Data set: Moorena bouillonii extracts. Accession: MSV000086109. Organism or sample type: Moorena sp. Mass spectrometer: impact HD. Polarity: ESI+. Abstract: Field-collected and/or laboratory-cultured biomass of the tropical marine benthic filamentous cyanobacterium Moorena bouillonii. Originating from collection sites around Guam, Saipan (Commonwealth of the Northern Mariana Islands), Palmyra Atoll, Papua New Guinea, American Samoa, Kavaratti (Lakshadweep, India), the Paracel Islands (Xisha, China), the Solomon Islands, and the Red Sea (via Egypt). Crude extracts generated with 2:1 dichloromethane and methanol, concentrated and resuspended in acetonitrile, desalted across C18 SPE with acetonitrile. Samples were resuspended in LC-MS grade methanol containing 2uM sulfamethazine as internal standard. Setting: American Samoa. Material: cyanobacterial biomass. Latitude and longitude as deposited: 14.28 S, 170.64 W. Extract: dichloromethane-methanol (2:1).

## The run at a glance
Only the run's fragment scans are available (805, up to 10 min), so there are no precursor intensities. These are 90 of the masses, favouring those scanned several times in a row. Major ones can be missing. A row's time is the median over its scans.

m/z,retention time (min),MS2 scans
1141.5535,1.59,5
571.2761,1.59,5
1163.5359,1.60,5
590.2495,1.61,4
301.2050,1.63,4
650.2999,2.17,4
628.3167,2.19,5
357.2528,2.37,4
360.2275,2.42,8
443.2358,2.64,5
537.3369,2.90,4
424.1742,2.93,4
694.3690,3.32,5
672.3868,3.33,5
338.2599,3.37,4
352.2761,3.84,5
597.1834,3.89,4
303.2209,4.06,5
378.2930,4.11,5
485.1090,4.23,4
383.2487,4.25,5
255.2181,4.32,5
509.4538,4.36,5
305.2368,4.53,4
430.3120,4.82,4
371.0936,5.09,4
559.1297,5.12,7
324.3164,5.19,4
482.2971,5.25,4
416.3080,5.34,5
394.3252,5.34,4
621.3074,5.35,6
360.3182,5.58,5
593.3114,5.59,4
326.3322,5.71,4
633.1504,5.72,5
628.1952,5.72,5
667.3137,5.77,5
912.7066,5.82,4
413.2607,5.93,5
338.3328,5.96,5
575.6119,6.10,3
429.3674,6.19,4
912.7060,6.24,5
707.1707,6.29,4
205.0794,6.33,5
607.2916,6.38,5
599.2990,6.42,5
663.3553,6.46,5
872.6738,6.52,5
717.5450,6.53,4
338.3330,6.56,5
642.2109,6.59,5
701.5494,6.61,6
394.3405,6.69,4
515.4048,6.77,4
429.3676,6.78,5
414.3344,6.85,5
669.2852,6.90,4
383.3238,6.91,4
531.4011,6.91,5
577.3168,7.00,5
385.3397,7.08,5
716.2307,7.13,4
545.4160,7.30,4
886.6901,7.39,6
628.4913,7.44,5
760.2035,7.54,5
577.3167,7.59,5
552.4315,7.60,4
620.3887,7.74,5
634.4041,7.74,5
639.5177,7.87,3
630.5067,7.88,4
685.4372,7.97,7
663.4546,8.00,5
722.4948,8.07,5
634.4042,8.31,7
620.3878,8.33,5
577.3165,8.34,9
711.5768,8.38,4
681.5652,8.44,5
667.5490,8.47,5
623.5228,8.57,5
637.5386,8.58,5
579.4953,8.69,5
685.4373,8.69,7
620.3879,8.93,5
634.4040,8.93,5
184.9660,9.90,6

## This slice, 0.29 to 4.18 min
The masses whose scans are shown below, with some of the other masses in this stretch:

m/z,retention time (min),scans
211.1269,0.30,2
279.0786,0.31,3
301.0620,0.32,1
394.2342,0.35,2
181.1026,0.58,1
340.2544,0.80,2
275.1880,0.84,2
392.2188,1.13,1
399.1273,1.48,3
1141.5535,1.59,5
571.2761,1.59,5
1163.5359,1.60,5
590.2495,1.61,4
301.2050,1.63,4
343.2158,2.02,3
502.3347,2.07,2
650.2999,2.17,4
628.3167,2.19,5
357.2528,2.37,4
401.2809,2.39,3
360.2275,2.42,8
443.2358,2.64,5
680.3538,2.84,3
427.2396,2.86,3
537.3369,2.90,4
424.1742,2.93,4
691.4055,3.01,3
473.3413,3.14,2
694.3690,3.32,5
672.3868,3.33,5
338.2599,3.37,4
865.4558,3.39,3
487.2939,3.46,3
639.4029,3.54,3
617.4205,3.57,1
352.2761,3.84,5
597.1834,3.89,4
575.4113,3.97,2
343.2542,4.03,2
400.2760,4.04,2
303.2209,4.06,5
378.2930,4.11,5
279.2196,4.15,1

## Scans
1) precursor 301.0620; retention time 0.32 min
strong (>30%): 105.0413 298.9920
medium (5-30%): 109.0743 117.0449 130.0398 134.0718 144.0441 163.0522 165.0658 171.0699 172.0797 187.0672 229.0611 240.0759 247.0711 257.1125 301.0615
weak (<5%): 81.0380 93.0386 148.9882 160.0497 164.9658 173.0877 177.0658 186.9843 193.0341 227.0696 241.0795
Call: Small ions: 117.0449 C7H5N2+.

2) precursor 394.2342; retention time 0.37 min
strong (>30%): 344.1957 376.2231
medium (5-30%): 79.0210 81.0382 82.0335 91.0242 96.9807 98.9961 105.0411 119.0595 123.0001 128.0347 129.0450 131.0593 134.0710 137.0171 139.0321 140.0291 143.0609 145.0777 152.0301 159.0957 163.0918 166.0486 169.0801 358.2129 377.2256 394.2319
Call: Tentative composition C20H32N3O5+. Estimated probability 0.69.
Assigned peaks: 119.0595 = C7H7N2+ | 128.0347 = C5H6NO3+ | 129.0450 = C8H5N2+ | 134.0710 = C7H8N3+ | 143.0609 = C9H7N2+ | 344.1957 = C19H26N3O3+ | 358.2129 = C20H28N3O3+ loss of 2 H2O | 376.2231 = C20H30N3O4+ loss of H2O | 394.2319 = precursor

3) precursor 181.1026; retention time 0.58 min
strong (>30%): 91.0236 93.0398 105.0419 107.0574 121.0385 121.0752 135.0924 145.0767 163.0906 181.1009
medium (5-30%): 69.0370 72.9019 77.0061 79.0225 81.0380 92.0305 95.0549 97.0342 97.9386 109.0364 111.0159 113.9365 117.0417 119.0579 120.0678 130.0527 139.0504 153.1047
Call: Losses from the precursor: H2O to 163.0906.

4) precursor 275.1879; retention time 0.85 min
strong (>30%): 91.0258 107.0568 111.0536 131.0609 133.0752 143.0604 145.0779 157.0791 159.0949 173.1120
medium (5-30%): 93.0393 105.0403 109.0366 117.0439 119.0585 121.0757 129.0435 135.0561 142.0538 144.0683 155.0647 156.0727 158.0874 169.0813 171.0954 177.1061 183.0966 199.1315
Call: Small ions: 143.0604 C9H7N2+, 131.0609 C8H7N2+, 121.0757 C7H9N2+.

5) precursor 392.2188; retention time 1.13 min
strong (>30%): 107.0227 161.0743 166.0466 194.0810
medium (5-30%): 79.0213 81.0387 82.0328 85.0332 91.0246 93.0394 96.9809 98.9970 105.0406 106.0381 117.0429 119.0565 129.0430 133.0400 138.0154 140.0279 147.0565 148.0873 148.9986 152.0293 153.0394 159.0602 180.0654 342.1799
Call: Small ions: 148.0873 C8H10N3+.

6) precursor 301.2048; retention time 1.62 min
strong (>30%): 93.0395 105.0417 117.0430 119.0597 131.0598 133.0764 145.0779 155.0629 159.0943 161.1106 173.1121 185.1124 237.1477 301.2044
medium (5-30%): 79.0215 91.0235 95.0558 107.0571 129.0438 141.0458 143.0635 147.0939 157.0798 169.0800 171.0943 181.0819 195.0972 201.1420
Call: Unknown.

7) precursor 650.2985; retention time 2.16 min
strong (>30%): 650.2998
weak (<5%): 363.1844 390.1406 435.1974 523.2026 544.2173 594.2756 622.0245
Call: Tentative composition C32H45N5NaO6S+. A better scan would help confirm this. Estimated probability 0.74.
Ranked candidates for C32H45N5O6S [M+Na]+: 25% Ulongamide A, CCCC1NC(=O)c2csc(n2)C(C)NC(=O)C(C(C)C)N(C)C(=O)C(Cc2ccccc2)N(C)C(=O)C(C)OC(=O)C1C | 5% guineamide B, CC1NC(=O)C(Cc2ccccc2)N(C)C(=O)C(C(C)C)N(C)C(=O)C(C(C)C)OC(=O)C(C)C(C)NC(=O)c2csc1n2 | 70% not listed
Assigned peaks: 594.2756 = C31H40N5O5S+ | 650.2998 = precursor

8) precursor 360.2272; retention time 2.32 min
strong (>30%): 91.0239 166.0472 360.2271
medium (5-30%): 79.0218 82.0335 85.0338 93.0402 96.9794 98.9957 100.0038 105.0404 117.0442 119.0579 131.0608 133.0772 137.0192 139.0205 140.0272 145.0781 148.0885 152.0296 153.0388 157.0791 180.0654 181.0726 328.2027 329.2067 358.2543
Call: Small ions: 131.0608 C8H7N2+, 117.0442 C7H5N2+.

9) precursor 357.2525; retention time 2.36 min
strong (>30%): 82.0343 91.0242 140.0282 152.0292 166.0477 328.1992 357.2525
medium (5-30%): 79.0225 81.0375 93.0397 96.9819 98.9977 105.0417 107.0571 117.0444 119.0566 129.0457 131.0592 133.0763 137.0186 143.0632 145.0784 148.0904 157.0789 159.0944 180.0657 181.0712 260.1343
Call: Small ions: 133.0763 C8H9N2+, 117.0444 C7H5N2+.

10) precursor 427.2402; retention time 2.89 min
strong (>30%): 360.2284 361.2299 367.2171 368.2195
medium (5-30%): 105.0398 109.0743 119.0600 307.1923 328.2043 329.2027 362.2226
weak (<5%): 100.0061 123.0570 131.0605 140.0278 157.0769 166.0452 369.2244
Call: Losses from the precursor: C2H4O2 to 367.2171. Small ions: 119.0600 C7H7N2+.

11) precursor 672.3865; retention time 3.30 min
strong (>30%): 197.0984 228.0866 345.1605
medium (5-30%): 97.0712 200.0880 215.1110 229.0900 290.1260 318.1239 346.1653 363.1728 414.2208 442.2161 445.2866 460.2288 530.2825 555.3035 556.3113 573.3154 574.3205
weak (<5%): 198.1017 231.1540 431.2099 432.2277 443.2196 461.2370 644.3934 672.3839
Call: [M+H]+ of C36H53N3O9, probably palmyramide A, CCCC1OC(=O)C(C(C)C)N=C(O)C(C(C)C)N(C)C(=O)C2CCCN2C(=O)C(Cc2ccccc2)OC(=O)C(C)OC(=O)C1(C)C. This ion alone may not settle the call. Estimated probability 0.71.
Assigned peaks: 200.0880 = C4H14N3O6+ | 228.0866 = C10H14NO5+ | 318.1239 = C19H16N3O2+ | 345.1605 = C22H21N2O2+ | 363.1728 = C25H21N3+• | 445.2866 = C29H37N2O2+ | 460.2288 = C20H34N3O9+ | 573.3154 = C31H45N2O8+ loss of C5H9NO | 672.3839 = precursor

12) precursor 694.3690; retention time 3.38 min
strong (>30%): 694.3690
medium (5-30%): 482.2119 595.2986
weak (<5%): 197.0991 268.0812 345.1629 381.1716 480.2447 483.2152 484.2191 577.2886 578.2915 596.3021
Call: Appears at about the same time as scan 11, and together they fit one molecule, C36H53N3O9, as [M+H]+ there and [M+Na]+ here. [M+Na]+ of C36H53N3O9, probably palmyramide A, CCCC1OC(=O)C(C(C)C)N=C(O)C(C(C)C)N(C)C(=O)C2CCCN2C(=O)C(Cc2ccccc2)OC(=O)C(C)OC(=O)C1(C)C. Estimated probability 0.76.
Ranked candidates for C36H53N3O9 [M+Na]+: 76% palmyramide A, CCCC1OC(=O)C(C(C)C)N=C(O)C(C(C)C)N(C)C(=O)C2CCCN2C(=O)C(Cc2ccccc2)OC(=O)C(C)OC(=O)C1(C)C | 24% not listed
Assigned peaks: 268.0812 = C12H14NO6+ | 480.2447 = C22H37N2NaO8+• | 595.2986 = C31H44N2NaO8+ loss of C5H9NO | 694.3690 = precursor

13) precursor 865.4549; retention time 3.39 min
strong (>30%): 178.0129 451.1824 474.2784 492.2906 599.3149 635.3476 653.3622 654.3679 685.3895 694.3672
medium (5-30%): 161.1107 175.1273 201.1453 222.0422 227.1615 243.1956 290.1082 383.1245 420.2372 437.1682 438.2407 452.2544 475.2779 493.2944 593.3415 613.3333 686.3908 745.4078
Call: Losses from the precursor: C6H12O6 to 685.3895.

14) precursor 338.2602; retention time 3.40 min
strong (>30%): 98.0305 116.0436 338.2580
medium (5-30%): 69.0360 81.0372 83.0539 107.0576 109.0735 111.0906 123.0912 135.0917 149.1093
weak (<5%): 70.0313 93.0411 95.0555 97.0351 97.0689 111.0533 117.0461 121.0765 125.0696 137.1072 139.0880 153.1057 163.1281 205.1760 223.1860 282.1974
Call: Small ions: 135.0917 C8H11N2+, 123.0912 C7H11N2+.

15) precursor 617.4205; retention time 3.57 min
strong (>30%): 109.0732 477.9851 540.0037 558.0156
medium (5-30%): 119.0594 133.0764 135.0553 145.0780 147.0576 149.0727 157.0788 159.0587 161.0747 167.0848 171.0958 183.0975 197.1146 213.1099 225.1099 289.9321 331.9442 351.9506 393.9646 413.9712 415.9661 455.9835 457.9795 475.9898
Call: Tentative composition C40H57O5+. This ion alone may not settle the call. Much of the strong signal is not assigned to this ion.

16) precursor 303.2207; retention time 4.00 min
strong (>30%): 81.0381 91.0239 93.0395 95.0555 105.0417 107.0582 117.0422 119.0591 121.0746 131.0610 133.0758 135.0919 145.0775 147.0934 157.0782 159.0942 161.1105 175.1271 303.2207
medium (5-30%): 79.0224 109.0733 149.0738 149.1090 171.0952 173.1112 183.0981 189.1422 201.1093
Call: Unknown.

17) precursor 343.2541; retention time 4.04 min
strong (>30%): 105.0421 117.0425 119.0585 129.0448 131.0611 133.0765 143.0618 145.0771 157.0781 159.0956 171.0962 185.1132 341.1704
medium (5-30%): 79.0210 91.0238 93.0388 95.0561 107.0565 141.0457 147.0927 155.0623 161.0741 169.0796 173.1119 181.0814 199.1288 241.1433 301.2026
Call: Small ions: 133.0765 C8H9N2+, 129.0448 C8H5N2+.

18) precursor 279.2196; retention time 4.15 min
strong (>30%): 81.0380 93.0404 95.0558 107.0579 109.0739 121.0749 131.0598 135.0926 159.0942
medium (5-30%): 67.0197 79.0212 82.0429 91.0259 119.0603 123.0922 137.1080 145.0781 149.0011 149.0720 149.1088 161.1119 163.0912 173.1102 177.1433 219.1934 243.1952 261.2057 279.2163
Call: Small ions: 123.0922 C7H11N2+, 119.0603 C7H7N2+.

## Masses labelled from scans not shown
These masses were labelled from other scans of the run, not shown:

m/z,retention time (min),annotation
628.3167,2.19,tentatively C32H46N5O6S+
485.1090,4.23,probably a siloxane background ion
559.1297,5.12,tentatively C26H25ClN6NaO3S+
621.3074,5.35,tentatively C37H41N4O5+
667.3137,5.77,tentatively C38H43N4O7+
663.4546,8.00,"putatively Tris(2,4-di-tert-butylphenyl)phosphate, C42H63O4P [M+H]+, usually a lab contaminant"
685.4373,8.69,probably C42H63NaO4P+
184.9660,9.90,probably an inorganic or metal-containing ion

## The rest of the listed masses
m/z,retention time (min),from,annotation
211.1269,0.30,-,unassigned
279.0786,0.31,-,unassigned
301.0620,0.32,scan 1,unassigned
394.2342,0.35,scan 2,tentatively C20H32N3O5+
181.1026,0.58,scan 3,unassigned
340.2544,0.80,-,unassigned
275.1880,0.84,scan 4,unassigned
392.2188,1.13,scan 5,unassigned
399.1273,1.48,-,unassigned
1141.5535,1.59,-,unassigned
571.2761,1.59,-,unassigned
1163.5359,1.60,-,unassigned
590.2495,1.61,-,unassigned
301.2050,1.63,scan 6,unassigned
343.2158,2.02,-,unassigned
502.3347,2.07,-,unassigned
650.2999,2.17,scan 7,tentatively C32H45N5NaO6S+
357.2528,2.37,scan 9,unassigned
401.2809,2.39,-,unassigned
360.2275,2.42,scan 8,unassigned
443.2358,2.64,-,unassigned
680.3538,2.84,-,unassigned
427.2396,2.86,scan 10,unassigned
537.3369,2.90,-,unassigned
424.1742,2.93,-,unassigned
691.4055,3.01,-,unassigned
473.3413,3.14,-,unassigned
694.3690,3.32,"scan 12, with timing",probably [M+Na]+ of the molecule that gives 672.3868 (likely palmyramide A)
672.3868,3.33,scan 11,"likely palmyramide A, C36H53N3O9 [M+H]+"
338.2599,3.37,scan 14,unassigned
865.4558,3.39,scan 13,unassigned
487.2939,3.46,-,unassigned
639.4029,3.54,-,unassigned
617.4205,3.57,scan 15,tentatively C40H57O5+ (the spectrum may be mixed)
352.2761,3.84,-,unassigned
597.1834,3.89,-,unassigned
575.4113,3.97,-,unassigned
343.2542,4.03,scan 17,unassigned
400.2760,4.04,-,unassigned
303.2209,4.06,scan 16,unassigned
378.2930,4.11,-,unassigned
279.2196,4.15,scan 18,unassigned
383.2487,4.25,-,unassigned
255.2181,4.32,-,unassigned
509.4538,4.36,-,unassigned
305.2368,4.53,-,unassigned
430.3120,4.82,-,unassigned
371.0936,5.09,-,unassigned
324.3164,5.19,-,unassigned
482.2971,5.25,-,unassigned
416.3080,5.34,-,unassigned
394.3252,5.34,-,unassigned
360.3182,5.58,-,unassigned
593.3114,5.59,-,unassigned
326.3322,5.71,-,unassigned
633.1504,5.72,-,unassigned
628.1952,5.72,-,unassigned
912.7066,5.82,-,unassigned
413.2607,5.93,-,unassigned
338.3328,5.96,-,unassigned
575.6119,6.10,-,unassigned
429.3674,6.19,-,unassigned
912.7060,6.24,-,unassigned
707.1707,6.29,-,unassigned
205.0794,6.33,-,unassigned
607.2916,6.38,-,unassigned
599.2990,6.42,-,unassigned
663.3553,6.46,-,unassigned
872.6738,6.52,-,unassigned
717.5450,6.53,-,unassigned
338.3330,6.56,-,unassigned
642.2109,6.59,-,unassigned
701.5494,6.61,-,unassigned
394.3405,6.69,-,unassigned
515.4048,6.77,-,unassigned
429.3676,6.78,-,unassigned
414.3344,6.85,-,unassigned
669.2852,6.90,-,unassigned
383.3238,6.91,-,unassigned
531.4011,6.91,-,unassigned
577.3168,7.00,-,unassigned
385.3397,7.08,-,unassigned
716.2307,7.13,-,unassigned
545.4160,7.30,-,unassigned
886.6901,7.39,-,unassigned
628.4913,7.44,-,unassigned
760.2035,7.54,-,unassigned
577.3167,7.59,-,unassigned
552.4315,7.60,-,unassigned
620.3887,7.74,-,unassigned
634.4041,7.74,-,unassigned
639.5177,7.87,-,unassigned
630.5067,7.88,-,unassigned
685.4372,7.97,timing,"probably [M+Na]+ of the molecule that gives 663.4546 (putatively Tris(2,4-di-tert-butylphenyl)phosphate), usually a lab contaminant"
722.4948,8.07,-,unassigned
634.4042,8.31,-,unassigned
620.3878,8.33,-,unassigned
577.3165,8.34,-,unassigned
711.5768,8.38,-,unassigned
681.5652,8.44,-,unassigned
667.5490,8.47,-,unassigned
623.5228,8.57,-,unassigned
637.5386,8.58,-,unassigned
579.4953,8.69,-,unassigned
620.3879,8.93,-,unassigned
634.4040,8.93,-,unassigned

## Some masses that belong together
- At 3.33 min, 2 masses probably come from one molecule, likely palmyramide A (C36H53N3O9): 672.3868 [M+H]+ and 694.3690 [M+Na]+.
- At 8.00 min, 2 masses probably come from one molecule, putatively Tris(2,4-di-tert-butylphenyl)phosphate (C42H63O4P), usually a lab contaminant: 663.4546 [M+H]+ and 685.4372 [M+Na]+.